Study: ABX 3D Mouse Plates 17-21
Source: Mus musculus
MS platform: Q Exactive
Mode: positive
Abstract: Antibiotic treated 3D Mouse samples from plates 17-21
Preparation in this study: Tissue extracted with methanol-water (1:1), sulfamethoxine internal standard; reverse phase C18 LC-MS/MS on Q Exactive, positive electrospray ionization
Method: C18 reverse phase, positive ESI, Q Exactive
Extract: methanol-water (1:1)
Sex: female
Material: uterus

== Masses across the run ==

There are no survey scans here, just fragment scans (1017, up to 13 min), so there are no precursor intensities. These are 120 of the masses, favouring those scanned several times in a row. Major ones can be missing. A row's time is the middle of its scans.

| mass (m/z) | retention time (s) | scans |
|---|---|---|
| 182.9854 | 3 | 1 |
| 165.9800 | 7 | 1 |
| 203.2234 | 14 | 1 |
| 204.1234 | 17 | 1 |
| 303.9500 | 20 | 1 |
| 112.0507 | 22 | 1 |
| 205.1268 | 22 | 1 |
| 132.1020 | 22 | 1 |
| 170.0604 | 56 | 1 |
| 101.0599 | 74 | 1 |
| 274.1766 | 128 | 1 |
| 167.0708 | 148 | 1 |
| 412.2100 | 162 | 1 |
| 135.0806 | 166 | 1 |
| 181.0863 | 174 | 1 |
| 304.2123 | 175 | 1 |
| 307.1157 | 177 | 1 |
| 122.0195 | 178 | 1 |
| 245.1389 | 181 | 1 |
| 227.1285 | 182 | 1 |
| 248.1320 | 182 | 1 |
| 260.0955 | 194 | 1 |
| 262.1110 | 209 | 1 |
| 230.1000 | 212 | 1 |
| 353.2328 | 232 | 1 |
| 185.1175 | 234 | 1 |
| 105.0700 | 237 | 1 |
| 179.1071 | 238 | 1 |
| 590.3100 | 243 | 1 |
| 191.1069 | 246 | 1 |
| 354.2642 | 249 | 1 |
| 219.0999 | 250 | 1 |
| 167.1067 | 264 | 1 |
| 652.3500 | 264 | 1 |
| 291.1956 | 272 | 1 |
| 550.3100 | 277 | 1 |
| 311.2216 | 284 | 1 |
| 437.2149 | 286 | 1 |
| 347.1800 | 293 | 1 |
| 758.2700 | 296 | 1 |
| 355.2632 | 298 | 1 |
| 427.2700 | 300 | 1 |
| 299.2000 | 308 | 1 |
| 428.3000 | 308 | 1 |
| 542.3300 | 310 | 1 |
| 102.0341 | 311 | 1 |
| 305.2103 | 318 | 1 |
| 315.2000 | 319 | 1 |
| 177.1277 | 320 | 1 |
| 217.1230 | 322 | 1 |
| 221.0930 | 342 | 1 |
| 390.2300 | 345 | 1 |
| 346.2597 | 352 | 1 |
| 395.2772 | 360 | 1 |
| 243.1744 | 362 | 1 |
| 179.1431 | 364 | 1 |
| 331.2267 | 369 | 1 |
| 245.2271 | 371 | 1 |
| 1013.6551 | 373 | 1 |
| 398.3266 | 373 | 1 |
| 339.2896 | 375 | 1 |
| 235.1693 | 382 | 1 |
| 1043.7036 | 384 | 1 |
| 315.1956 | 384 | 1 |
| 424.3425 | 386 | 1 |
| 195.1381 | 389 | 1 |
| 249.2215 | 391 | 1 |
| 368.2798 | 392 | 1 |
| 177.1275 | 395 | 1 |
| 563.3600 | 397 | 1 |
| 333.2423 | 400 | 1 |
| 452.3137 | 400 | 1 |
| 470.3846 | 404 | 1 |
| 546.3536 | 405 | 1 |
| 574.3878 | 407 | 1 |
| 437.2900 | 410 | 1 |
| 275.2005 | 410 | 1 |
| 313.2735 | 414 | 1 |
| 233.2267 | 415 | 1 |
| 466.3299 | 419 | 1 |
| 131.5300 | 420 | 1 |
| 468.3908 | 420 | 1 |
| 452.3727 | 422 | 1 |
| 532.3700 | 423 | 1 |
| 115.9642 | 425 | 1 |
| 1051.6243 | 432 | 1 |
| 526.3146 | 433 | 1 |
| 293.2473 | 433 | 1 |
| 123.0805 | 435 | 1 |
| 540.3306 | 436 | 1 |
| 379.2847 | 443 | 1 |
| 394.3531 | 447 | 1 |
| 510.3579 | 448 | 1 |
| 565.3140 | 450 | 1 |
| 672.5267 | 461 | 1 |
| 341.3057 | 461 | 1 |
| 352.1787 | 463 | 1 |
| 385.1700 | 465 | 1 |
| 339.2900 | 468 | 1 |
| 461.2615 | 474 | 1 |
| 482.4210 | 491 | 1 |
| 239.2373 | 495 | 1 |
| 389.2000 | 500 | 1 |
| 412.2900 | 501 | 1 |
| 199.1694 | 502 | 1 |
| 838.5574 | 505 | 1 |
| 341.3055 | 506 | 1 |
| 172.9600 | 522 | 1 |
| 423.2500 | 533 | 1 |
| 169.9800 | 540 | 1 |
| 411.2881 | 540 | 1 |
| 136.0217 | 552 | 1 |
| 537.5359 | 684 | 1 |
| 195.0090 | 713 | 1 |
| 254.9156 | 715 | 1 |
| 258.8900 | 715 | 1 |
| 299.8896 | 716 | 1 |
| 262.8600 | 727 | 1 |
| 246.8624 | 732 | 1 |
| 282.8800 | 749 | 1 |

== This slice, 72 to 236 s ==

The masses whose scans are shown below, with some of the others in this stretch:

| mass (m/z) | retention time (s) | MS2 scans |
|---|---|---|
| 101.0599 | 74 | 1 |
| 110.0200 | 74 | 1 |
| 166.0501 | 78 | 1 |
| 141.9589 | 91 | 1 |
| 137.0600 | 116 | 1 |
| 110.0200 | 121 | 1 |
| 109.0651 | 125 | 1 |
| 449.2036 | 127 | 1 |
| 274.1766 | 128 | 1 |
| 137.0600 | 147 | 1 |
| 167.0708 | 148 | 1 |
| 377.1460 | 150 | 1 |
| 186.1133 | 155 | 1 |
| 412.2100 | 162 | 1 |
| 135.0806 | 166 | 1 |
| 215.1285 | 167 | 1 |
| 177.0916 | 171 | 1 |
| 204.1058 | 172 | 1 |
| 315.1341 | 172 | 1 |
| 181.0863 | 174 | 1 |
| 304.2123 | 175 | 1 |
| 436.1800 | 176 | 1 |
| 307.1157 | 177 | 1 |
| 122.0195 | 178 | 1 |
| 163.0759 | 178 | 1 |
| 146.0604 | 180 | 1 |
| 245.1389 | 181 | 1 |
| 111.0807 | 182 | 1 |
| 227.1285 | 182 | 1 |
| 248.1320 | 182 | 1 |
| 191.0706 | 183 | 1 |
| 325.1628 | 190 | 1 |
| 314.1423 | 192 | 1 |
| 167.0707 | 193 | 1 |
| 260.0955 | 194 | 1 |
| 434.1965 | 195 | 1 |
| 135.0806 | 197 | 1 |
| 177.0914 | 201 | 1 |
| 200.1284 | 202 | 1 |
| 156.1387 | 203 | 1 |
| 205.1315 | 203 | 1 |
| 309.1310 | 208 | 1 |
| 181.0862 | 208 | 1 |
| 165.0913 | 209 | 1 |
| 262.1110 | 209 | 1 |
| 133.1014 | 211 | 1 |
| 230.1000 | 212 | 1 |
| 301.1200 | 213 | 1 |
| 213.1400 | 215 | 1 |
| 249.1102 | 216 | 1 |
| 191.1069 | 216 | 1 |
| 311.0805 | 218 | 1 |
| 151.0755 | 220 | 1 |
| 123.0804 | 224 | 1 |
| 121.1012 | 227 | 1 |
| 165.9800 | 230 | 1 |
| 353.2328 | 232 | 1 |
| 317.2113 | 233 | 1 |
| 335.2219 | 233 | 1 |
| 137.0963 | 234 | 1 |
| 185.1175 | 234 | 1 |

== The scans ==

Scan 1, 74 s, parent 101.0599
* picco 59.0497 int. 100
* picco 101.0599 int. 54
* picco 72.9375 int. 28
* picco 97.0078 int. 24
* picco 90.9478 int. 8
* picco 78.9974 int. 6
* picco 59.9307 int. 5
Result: Likely formula C5H8O2 ([M+H]+, ion C5H9O2+).
Possible structures (probability): Acetylacetone, CC(=O)CC(C)=O as [M+H]+ 0.20 | 3-hydroxyisovaleric acid, CC(C)(O)CC(=O)O as [M+H-H2O]+ 0.04 | Isopropenyl acetate, C=C(C)OC(C)=O as [M+H]+ 0.04 | other 0.72
Peaks: 59.0497 C3H7O+ (C2H2O lost) | 101.0599 precursor

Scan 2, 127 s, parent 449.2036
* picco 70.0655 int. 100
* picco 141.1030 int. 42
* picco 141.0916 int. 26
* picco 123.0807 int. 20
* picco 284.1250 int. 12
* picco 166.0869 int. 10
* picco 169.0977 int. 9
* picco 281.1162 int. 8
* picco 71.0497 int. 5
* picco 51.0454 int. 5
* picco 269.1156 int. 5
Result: Likely formula C21H28N4O7 ([M+H]+, ion C21H29N4O7+). Likely class: Polypeptides.
Possible structures for C21H28N4O7 [M+H]+ (probability): CC(NC(=O)C1CCCN1)C(=O)NC(CC(=O)O)C(=O)NC(Cc1ccccc1)C(=O)O (in silico) 0.15 | CC(N)C(=O)N1CCCC1C(=O)NC(CC(=O)O)C(=O)NC(Cc1ccccc1)C(=O)O (in silico) 0.09 | other 0.76
Peaks: 70.0655 C4H8N+ | 71.0497 C4H7O+ | 123.0807 C8H11O+ | 141.0916 C8H13O2+ | 141.1030 C7H13N2O+ | 166.0869 C9H12NO2+ | 169.0977 C8H13N2O2+ | 284.1250 C12H18N3O5+ (C9H11NO2 lost)

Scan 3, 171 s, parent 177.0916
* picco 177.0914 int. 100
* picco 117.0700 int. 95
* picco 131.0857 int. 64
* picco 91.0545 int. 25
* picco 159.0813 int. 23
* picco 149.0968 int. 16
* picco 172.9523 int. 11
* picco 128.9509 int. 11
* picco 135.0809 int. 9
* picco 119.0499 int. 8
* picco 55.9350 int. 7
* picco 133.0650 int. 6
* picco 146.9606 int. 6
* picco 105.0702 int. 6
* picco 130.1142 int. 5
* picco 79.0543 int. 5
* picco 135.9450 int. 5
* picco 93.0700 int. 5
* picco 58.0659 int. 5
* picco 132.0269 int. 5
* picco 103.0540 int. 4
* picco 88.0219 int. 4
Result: Ion formula C11H13O2+; adduct and structure open.
Peaks: 79.0543 C6H7+ (C5H6O2 lost) | 91.0545 C7H7+ (C4H6O2 lost) | 93.0700 C7H9+ (C4H4O2 lost) | 103.0540 C8H7+ (C3H6O2 lost) | 105.0702 C8H9+ (C3H4O2 lost) | 117.0700 C9H9+ (C2H4O2 lost) | 119.0499 C8H7O+ (C3H6O lost) | 131.0857 C10H11+ (CH2O2 lost) | 133.0650 C9H9O+ (C2H4O lost) | 135.0809 C9H11O+ (C2H2O lost) | 149.0968 C10H13O+ (CO lost) | 159.0813 C11H11O+ (H2O lost) | 177.0914 precursor

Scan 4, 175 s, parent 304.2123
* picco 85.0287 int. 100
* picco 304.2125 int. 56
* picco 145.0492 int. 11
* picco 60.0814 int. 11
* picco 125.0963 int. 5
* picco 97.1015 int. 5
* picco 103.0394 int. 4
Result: acylcarnitine; CAR 8:0;O; C15H29NO5; [M+H]+.
Peaks: 60.0814 C3H10N+ | 85.0287 C4H5O2+ | 97.1015 C7H13+ | 103.0394 C4H7O3+ | 125.0963 C8H13O+ (C7H17NO4 lost) | 145.0492 C6H9O4+ (C9H21NO lost) | 304.2125 precursor

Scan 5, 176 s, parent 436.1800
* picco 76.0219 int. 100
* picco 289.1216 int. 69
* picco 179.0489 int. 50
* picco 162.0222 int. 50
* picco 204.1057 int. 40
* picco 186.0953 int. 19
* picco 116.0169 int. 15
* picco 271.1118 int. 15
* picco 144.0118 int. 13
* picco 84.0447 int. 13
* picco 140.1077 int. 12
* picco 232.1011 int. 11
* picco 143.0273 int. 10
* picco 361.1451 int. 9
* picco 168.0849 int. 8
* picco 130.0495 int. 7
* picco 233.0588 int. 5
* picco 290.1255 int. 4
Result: By mass alone: 140.1077 C8H14NO+, 130.0495 C5H8NO3+, 84.0447 C4H6NO+.

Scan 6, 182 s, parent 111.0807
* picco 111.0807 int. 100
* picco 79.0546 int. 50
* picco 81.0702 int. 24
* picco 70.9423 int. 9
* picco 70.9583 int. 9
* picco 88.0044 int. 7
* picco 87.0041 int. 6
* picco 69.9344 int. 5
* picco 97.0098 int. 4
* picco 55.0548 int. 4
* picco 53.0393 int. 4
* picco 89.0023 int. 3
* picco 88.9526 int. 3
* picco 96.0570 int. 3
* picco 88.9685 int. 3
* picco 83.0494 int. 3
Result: Ion formula C7H11O+; adduct and structure open.
Peaks: 53.0393 C4H5+ (C3H6O lost) | 55.0548 C4H7+ (C3H4O lost) | 79.0546 C6H7+ (CH4O lost) | 81.0702 C6H9+ (CH2O lost) | 83.0494 C5H7O+ (C2H4 lost) | 111.0807 precursor

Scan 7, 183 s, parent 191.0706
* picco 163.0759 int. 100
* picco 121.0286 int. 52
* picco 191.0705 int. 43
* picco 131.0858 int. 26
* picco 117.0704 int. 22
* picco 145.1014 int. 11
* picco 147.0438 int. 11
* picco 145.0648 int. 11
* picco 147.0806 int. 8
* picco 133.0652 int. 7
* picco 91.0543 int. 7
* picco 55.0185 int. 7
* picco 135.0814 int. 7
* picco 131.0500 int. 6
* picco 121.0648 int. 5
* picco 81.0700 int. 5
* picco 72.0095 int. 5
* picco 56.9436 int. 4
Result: Ion formula C11H11O3+; adduct and structure open.
Peaks: 55.0185 C3H3O+ (C8H8O2 lost) | 91.0543 C7H7+ (C4H4O3 lost) | 117.0704 C9H9+ (C2H2O3 lost) | 121.0286 C7H5O2+ (C4H6O lost) | 121.0648 C8H9O+ (C3H2O2 lost) | 131.0500 C9H7O+ (C2H4O2 lost) | 133.0652 C9H9O+ (C2H2O2 lost) | 135.0814 C9H11O+ (C2O2 lost) | 145.0648 C10H9O+ (CH2O2 lost) | 147.0438 C9H7O2+ (C2H4O lost) | 147.0806 C10H11O+ (CO2 lost) | 163.0759 C10H11O2+ (CO lost) | 191.0705 precursor

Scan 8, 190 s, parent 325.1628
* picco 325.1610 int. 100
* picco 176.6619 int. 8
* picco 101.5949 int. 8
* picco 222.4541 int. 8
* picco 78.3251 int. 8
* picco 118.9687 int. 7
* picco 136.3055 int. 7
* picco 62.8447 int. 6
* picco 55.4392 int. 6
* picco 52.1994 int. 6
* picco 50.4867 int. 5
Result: Tentative composition C15H26NaO6+. Another ion of the same compound would help confirm this.

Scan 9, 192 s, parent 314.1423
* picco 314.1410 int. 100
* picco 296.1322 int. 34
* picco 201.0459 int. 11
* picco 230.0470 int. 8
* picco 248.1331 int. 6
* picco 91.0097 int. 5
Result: Losses from the precursor: H2O to 296.1322. Tentative formulas, best first: C15H24NO4S+, score 0.28.

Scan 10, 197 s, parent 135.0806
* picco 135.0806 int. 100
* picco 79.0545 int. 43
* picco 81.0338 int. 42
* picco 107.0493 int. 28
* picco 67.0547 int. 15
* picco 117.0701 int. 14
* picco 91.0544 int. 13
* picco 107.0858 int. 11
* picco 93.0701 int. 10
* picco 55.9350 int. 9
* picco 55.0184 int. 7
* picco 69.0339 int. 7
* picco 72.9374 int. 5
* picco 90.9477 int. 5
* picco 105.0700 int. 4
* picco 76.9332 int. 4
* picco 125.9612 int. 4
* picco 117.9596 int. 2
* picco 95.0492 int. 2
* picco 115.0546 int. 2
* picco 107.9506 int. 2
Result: Ion formula C9H11O+; adduct and structure open.
Peaks: 55.0184 C3H3O+ (C6H8 lost) | 67.0547 C5H7+ (C4H4O lost) | 69.0339 C4H5O+ (C5H6 lost) | 79.0545 C6H7+ (C3H4O lost) | 81.0338 C5H5O+ (C4H6 lost) | 91.0544 C7H7+ (C2H4O lost) | 93.0701 C7H9+ (C2H2O lost) | 95.0492 C6H7O+ (C3H4 lost) | 105.0700 C8H9+ (CH2O lost) | 107.0493 C7H7O+ (C2H4 lost) | 107.0858 C8H11+ (CO lost) | 117.0701 C9H9+ (H2O lost) | 135.0806 precursor

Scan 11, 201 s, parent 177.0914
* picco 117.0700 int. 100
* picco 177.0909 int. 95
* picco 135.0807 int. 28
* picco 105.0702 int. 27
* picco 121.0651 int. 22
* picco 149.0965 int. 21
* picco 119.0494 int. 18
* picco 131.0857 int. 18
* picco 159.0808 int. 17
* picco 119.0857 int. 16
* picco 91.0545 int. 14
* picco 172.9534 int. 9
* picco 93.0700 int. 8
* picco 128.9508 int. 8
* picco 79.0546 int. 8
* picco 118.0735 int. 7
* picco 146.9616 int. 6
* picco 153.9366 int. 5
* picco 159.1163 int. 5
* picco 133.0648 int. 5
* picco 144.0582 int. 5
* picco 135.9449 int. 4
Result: Ion formula C11H13O2+; adduct and structure open.
Peaks: 79.0546 C6H7+ (C5H6O2 lost) | 91.0545 C7H7+ (C4H6O2 lost) | 93.0700 C7H9+ (C4H4O2 lost) | 105.0702 C8H9+ (C3H4O2 lost) | 117.0700 C9H9+ (C2H4O2 lost) | 119.0494 C8H7O+ (C3H6O lost) | 119.0857 C9H11+ (C2H2O2 lost) | 121.0651 C8H9O+ (C3H4O lost) | 131.0857 C10H11+ (CH2O2 lost) | 133.0648 C9H9O+ (C2H4O lost) | 135.0807 C9H11O+ (C2H2O lost) | 149.0965 C10H13O+ (CO lost) | 159.0808 C11H11O+ (H2O lost) | 177.0909 precursor

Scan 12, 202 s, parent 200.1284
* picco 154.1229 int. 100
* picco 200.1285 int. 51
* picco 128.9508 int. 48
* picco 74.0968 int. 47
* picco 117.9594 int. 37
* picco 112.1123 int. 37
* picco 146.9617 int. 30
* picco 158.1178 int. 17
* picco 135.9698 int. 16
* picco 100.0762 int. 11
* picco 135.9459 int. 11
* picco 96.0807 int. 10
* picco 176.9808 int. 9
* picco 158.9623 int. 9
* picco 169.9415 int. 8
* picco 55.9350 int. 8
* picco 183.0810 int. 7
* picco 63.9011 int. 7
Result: Likely formula C10H17NO3 ([M+H]+, ion C10H18NO3+). Likely class: Carboxylic acids and derivatives. This scan alone may not settle the call.
Peaks: 74.0968 C4H12N+ (C6H6O3 lost) | 96.0807 C6H10N+ (C4H8O3 lost) | 100.0762 C5H10NO+ (C5H8O2 lost) | 112.1123 C7H14N+ (C3H4O3 lost) | 154.1229 C9H16NO+ (CH2O2 lost) | 158.1178 C8H16NO2+ (C2H2O lost) | 200.1285 precursor

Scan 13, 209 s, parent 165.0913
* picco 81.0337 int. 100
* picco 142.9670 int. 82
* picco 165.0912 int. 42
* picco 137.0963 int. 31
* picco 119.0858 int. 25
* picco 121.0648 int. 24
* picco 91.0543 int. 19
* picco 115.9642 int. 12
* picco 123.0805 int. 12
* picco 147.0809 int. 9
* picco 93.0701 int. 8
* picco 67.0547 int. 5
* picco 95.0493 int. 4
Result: Ion formula C10H13O2+; adduct and structure open.
Peaks: 67.0547 C5H7+ (C5H6O2 lost) | 81.0337 C5H5O+ (C5H8O lost) | 91.0543 C7H7+ (C3H6O2 lost) | 93.0701 C7H9+ (C3H4O2 lost) | 95.0493 C6H7O+ (C4H6O lost) | 119.0858 C9H11+ (CH2O2 lost) | 121.0648 C8H9O+ (C2H4O lost) | 123.0805 C8H11O+ (C2H2O lost) | 137.0963 C9H13O+ (CO lost) | 147.0809 C10H11O+ (H2O lost) | 165.0912 precursor

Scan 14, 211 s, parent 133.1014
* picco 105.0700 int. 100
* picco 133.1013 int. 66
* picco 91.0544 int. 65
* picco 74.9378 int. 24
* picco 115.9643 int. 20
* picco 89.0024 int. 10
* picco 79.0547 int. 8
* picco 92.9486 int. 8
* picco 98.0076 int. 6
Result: Ion formula C10H13+; adduct and structure open. May be an in-source fragment.
Peaks: 79.0547 C6H7+ (C4H6 lost) | 91.0544 C7H7+ (C3H6 lost) | 105.0700 C8H9+ (C2H4 lost) | 133.1013 precursor

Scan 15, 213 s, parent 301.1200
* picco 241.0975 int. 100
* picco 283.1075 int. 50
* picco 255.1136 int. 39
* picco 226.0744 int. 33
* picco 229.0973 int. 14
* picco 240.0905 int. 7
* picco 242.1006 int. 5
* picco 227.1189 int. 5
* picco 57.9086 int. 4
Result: Likely formula C16H16N2O4 ([M+H]+, ion C16H17N2O4+).
Possible structures for C16H16N2O4 [M+H]+ (probability): C=CC1=C(C)C(=CC2=NC(=O)C(CCC(=O)O)=C2C)NC1=O 0.16 | other 0.84
Peaks: 226.0744 C13H10N2O2+• | 227.1189 C14H15N2O+ (C2H2O3 lost) | 229.0973 C13H13N2O2+ (C3H4O2 lost) | 241.0975 C14H13N2O2+ (C2H4O2 lost) | 255.1136 C15H15N2O2+ (CH2O2 lost) | 283.1075 C16H15N2O3+ (H2O lost)

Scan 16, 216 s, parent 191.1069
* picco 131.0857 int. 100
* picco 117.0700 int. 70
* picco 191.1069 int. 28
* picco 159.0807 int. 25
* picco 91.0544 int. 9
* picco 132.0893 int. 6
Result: Ion formula C12H15O2+; adduct and structure open.
Peaks: 91.0544 C7H7+ (C5H8O2 lost) | 117.0700 C9H9+ (C3H6O2 lost) | 131.0857 C10H11+ (C2H4O2 lost) | 159.0807 C11H11O+ (CH4O lost) | 191.1069 precursor

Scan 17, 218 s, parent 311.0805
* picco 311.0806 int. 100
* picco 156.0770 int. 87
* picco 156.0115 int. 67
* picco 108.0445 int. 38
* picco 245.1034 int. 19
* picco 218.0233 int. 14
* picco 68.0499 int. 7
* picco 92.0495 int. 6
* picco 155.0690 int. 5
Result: Level 2: Sulfadimethoxine | C12H14N4O4S | [M+H]+ | COc1cc(NS(=O)(=O)c2ccc(N)cc2)nc(OC)n1 Alternative with the same formula: Sulfadoxine (COc1ncnc(NS(=O)(=O)c2ccc(N)cc2)c1OC).
Peaks: 92.0495 C6H6N+ | 108.0445 C6H6NO+ | 156.0115 C6H6NO2S+ (C6H9N3O2 lost) | 156.0770 C6H10N3O2+ (C6H5NO2S lost) | 218.0233 C6H8N3O4S+ (C6H7N lost) | 245.1034 C12H13N4O2+ (H2O2S lost) | 311.0806 precursor

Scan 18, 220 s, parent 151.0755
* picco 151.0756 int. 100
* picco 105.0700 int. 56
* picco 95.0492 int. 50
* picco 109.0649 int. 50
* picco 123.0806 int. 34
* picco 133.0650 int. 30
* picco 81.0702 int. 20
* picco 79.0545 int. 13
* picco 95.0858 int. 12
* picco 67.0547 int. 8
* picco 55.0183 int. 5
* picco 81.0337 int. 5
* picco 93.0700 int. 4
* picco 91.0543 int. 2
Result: Ion formula C9H11O2+; adduct and structure open.
Peaks: 55.0183 C3H3O+ (C6H8O lost) | 67.0547 C5H7+ (C4H4O2 lost) | 79.0545 C6H7+ (C3H4O2 lost) | 81.0337 C5H5O+ (C4H6O lost) | 81.0702 C6H9+ (C3H2O2 lost) | 91.0543 C7H7+ (C2H4O2 lost) | 93.0700 C7H9+ (C2H2O2 lost) | 95.0492 C6H7O+ (C3H4O lost) | 95.0858 C7H11+ (C2O2 lost) | 105.0700 C8H9+ (CH2O2 lost) | 109.0649 C7H9O+ (C2H2O lost) | 123.0806 C8H11O+ (CO lost) | 133.0650 C9H9O+ (H2O lost) | 151.0756 precursor

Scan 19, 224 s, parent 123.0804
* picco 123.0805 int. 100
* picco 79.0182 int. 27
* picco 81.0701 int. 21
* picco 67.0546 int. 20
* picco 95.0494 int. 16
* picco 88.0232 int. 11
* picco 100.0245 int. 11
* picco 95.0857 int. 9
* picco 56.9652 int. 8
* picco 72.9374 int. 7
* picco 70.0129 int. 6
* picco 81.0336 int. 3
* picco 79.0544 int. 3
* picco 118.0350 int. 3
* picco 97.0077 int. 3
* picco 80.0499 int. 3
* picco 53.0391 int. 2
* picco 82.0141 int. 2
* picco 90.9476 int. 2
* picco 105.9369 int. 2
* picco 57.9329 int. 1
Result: Likely formula C8H10O ([M+H]+, ion C8H11O+).
Peaks: 53.0391 C4H5+ (C4H6O lost) | 67.0546 C5H7+ (C3H4O lost) | 79.0182 C5H3O+ (C3H8 lost) | 79.0544 C6H7+ (C2H4O lost) | 81.0336 C5H5O+ (C3H6 lost) | 81.0701 C6H9+ (C2H2O lost) | 95.0494 C6H7O+ (C2H4 lost) | 95.0857 C7H11+ (CO lost) | 123.0805 precursor

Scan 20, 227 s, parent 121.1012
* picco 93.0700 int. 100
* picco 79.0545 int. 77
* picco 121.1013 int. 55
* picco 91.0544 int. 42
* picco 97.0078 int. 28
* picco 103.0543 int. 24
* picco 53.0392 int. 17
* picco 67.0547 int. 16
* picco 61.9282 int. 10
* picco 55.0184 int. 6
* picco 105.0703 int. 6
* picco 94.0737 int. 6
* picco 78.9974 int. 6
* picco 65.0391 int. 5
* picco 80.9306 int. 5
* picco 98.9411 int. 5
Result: Ion formula C9H13+; adduct and structure open.
Peaks: 53.0392 C4H5+ (C5H8 lost) | 65.0391 C5H5+ (C4H8 lost) | 67.0547 C5H7+ (C4H6 lost) | 79.0545 C6H7+ (C3H6 lost) | 91.0544 C7H7+ (C2H6 lost) | 93.0700 C7H9+ (C2H4 lost) | 105.0703 C8H9+ (CH4 lost) | 121.1013 precursor

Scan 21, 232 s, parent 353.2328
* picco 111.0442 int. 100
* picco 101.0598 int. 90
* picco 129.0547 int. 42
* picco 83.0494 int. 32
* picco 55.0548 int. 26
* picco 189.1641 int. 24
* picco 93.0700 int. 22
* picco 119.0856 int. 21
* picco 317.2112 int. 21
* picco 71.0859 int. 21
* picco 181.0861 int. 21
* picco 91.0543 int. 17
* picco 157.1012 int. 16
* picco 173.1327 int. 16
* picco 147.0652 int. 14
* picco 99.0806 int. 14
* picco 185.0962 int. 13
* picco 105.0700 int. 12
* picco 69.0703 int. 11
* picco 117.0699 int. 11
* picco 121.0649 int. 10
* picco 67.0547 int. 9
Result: Ion formula C20H33O5+; adduct and structure open.
Peaks: 55.0548 C4H7+ | 67.0547 C5H7+ | 69.0703 C5H9+ | 71.0859 C5H11+ | 83.0494 C5H7O+ | 91.0543 C7H7+ | 93.0700 C7H9+ | 99.0806 C6H11O+ | 101.0598 C5H9O2+ | 105.0700 C8H9+ | 111.0442 C6H7O2+ | 117.0699 C9H9+ | 119.0856 C9H11+ | 121.0649 C8H9O+ | 129.0547 C6H9O3+ | 147.0652 C6H11O4+ | 157.1012 C12H13+ | 173.1327 C13H17+ (C7H16O5 lost) | 181.0861 C10H13O3+ (C10H20O2 lost) | 185.0962 C13H13O+ | 189.1641 C14H21+ (C6H12O5 lost) | 317.2112 C20H29O3+ (2 H2O lost)

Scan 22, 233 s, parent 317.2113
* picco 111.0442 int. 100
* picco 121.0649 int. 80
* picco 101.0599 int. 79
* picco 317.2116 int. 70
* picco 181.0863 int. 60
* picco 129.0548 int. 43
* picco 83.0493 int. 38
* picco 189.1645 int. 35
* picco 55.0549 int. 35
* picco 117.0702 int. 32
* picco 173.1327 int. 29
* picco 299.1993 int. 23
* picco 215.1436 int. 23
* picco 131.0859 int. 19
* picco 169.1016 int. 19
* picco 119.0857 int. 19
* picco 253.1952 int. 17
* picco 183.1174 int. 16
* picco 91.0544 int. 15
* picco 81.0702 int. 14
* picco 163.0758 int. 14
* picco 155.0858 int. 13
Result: Ion formula C20H29O3+; adduct and structure open.
Peaks: 55.0549 C4H7+ | 81.0702 C6H9+ | 83.0493 C5H7O+ | 91.0544 C7H7+ | 101.0599 C5H9O2+ | 111.0442 C6H7O2+ | 117.0702 C9H9+ | 119.0857 C9H11+ (C11H18O3 lost) | 121.0649 C8H9O+ (C12H20O2 lost) | 129.0548 C6H9O3+ (C14H20 lost) | 131.0859 C10H11+ (C10H18O3 lost) | 155.0858 C12H11+ (C8H18O3 lost) | 163.0758 C10H11O2+ (C10H18O lost) | 169.1016 C13H13+ (C7H16O3 lost) | 173.1327 C13H17+ (C7H12O3 lost) | 181.0863 C10H13O3+ (C10H16 lost) | 183.1174 C14H15+ (C6H14O3 lost) | 189.1645 C14H21+ (C6H8O3 lost) | 215.1436 C15H19O+ (C5H10O2 lost) | 253.1952 C19H25+ (CH2O2 + H2O lost) | 317.2116 precursor

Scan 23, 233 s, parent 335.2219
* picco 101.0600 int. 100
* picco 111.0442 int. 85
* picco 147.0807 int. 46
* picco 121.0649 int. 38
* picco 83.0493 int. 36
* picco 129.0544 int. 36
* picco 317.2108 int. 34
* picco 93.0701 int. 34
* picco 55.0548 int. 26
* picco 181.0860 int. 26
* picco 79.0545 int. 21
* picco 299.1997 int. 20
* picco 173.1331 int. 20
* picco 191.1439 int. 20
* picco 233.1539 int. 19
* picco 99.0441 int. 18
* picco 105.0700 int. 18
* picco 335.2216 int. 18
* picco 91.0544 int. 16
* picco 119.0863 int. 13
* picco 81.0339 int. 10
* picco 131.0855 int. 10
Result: Ion formula C20H31O4+; adduct and structure open.
Possible structures (probability): PGI2, CCCCCC(O)C=CC1C(O)CC2OC(=CCCCC(=O)O)CC21 as [M+H-H2O]+ 0.25 | 6-keto-PGF1a, CCCCCC(O)C=CC1C(O)CC(O)C1CC(=O)CCCCC(=O)O as [M+H-2H2O]+ 0.08 | other 0.67
Peaks: 55.0548 C4H7+ | 79.0545 C6H7+ | 81.0339 C5H5O+ | 83.0493 C5H7O+ | 91.0544 C7H7+ | 93.0701 C7H9+ | 99.0441 C5H7O2+ | 101.0600 C5H9O2+ | 105.0700 C8H9+ | 111.0442 C6H7O2+ | 119.0863 C9H11+ | 121.0649 C8H9O+ | 129.0544 C6H9O3+ | 131.0855 C10H11+ | 147.0807 C10H11O+ (C10H20O3 lost) | 173.1331 C13H17+ (C7H14O4 lost) | 181.0860 C10H13O3+ (C10H18O lost) | 191.1439 C13H19O+ (C7H12O3 lost) | 233.1539 C15H21O2+ (C5H10O2 lost) | 299.1997 C20H27O2+ (2 H2O lost) | 317.2108 C20H29O3+ (H2O lost) | 335.2216 precursor

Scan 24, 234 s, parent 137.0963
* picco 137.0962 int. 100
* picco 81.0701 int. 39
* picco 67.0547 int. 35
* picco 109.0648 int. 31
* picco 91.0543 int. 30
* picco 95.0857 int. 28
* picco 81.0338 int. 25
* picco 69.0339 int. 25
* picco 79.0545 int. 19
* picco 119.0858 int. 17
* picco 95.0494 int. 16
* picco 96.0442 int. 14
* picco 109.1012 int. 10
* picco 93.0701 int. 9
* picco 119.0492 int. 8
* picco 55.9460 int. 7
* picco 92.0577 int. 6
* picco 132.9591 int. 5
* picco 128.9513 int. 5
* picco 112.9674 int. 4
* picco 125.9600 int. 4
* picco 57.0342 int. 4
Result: Ion formula C9H13O+; adduct and structure open.
Peaks: 57.0342 C3H5O+ (C6H8 lost) | 67.0547 C5H7+ (C4H6O lost) | 69.0339 C4H5O+ (C5H8 lost) | 79.0545 C6H7+ (C3H6O lost) | 81.0338 C5H5O+ (C4H8 lost) | 81.0701 C6H9+ (C3H4O lost) | 91.0543 C7H7+ (C2H6O lost) | 93.0701 C7H9+ (C2H4O lost) | 95.0494 C6H7O+ (C3H6 lost) | 95.0857 C7H11+ (C2H2O lost) | 109.0648 C7H9O+ (C2H4 lost) | 109.1012 C8H13+ (CO lost) | 119.0858 C9H11+ (H2O lost) | 137.0962 precursor

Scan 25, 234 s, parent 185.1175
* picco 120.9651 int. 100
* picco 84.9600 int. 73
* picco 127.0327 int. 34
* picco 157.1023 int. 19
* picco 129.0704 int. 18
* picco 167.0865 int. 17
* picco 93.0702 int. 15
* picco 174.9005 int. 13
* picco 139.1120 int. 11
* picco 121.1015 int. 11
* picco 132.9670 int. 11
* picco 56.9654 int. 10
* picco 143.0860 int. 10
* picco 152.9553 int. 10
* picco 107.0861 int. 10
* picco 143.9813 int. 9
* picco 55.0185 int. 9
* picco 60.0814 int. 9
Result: Tentative composition C10H17O3+. This scan alone may not settle the call. Much of the strong signal is not assigned to this ion.

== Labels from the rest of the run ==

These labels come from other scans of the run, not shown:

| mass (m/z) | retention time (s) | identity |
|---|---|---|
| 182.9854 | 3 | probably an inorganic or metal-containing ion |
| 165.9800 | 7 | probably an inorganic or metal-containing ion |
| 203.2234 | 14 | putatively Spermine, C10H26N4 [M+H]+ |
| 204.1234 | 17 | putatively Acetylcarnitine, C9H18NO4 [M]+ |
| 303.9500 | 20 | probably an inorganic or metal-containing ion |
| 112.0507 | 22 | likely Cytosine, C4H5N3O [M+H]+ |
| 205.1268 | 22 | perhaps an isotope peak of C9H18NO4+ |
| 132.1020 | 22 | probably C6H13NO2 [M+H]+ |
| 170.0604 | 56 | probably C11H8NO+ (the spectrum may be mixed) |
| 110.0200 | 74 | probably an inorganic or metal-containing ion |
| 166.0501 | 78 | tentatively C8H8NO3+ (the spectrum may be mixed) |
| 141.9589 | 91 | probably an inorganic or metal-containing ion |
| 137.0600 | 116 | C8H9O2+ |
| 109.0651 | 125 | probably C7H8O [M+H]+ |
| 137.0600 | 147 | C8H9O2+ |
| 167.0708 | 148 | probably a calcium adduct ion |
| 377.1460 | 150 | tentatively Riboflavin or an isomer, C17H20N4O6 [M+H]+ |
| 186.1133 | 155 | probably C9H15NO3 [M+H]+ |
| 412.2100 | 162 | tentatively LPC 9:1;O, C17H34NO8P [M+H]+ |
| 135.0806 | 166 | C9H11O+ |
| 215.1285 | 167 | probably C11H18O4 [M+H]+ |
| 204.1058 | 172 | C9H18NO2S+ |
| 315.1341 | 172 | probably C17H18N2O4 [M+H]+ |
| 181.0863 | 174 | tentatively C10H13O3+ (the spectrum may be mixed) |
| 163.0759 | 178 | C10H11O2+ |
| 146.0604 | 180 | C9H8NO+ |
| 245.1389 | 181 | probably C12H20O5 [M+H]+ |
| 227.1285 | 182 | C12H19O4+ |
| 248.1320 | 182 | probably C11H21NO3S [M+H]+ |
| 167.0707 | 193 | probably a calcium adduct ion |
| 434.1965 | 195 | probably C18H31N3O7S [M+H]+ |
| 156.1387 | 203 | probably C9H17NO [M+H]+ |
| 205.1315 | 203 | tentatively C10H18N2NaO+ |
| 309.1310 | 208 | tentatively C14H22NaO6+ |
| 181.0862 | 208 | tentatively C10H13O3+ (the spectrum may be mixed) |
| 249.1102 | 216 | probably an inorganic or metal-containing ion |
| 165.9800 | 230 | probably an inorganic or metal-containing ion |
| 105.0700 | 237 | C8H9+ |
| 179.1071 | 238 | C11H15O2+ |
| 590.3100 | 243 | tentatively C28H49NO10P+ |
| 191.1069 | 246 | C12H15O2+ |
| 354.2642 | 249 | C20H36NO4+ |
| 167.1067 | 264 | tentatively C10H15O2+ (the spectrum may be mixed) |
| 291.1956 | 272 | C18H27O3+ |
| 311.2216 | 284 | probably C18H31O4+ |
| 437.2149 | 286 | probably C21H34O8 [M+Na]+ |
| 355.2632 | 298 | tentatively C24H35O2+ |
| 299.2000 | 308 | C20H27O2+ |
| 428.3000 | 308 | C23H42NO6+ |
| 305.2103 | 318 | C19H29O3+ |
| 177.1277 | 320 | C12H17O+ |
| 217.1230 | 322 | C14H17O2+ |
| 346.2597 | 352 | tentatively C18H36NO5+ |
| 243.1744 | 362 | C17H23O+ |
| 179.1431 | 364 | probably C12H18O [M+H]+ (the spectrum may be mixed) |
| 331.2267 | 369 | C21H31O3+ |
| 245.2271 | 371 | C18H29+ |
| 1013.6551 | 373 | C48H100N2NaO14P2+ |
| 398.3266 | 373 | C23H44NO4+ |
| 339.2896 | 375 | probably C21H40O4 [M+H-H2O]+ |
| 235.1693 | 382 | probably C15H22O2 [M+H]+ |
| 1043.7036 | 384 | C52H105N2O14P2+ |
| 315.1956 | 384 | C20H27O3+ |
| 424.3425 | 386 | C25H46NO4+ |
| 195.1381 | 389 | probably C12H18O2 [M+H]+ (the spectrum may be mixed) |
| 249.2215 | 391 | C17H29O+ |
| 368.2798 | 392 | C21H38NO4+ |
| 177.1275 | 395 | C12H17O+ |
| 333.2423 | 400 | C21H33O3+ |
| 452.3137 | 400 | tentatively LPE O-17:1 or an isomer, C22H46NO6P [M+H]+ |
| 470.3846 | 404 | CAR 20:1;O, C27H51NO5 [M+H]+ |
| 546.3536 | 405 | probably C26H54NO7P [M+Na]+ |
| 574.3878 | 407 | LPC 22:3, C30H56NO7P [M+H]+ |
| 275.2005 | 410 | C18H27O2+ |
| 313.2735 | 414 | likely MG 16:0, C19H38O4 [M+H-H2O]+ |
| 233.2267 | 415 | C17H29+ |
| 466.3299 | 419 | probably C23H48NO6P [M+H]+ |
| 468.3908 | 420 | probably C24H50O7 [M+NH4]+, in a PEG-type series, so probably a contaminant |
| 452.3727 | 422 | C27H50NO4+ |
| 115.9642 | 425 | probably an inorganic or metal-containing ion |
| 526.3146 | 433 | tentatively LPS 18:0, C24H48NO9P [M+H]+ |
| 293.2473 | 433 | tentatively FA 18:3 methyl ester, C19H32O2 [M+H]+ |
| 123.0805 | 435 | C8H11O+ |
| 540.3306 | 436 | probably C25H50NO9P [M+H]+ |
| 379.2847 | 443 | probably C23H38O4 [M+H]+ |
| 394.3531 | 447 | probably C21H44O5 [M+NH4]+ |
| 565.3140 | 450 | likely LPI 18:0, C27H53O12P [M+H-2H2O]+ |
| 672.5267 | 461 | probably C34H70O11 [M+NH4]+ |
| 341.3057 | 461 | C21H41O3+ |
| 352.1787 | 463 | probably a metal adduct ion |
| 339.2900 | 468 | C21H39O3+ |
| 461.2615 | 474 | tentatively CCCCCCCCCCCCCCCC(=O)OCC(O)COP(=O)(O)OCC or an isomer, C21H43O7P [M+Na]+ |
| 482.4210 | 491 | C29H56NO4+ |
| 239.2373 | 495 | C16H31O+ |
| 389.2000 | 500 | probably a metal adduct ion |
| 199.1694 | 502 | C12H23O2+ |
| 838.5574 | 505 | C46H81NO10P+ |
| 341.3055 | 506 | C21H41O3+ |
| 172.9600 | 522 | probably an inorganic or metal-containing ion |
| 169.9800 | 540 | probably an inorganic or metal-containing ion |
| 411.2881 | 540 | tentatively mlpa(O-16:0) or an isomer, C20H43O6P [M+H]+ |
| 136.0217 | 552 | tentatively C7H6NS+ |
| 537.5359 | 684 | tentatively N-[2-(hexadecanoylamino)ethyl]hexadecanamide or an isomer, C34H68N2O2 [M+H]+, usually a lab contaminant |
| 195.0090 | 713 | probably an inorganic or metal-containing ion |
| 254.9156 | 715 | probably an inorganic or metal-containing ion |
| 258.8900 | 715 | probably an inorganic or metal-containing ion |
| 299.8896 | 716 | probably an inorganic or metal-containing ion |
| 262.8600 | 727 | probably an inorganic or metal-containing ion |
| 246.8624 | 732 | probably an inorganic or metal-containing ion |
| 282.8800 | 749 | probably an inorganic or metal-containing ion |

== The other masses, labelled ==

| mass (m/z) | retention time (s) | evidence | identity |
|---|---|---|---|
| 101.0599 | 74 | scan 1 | probably C5H8O2 [M+H]+ |
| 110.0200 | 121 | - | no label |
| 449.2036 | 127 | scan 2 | probably C21H28N4O7 [M+H]+ |
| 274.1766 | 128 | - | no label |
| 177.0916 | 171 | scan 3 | C11H13O2+ |
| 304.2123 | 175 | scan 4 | CAR 8:0;O, C15H29NO5 [M+H]+ |
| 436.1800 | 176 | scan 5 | no label |
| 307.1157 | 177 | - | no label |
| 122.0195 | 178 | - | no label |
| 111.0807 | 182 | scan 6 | C7H11O+ |
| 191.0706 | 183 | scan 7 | C11H11O3+ |
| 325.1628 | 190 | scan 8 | tentatively C15H26NaO6+ |
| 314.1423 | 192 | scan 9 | no label |
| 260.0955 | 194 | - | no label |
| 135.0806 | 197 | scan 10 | C9H11O+ |
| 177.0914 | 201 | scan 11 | C11H13O2+ |
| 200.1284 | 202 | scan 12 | probably C10H17NO3 [M+H]+ |
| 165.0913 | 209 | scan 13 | C10H13O2+ |
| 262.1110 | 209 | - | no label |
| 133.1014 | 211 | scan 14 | probably C10H13+ |
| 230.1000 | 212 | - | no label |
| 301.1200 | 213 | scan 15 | probably C16H16N2O4 [M+H]+ |
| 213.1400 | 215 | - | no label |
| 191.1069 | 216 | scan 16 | C12H15O2+ |
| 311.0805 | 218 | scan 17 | putatively Sulfadimethoxine or an isomer, C12H14N4O4S [M+H]+, often an added standard |
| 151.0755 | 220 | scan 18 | C9H11O2+ |
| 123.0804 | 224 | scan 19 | probably C8H10O [M+H]+ |
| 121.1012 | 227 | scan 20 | C9H13+ |
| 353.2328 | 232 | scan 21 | C20H33O5+ |
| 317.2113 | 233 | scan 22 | C20H29O3+ |
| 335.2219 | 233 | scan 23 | C20H31O4+ |
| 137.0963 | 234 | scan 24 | C9H13O+ |
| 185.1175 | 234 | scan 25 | tentatively C10H17O3+ (the spectrum may be mixed) |
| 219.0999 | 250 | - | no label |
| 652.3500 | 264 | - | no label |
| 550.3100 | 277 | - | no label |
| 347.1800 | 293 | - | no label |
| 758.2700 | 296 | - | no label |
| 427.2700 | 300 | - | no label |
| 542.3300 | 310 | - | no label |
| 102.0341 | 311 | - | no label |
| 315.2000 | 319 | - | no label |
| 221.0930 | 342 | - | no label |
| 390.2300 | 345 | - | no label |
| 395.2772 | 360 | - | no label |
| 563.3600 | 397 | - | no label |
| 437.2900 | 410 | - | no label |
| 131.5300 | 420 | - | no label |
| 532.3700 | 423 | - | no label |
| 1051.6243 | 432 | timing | probably [2M+H]+ of the molecule that gives 526.3146 (tentatively LPS 18:0) |
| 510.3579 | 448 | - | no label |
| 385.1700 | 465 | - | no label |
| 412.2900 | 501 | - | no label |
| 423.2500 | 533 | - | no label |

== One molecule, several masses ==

- At 433 s, 2 masses probably come from one molecule, tentatively LPS 18:0 (C24H48NO9P): 526.3146 [M+H]+ and 1051.6243 [2M+H]+.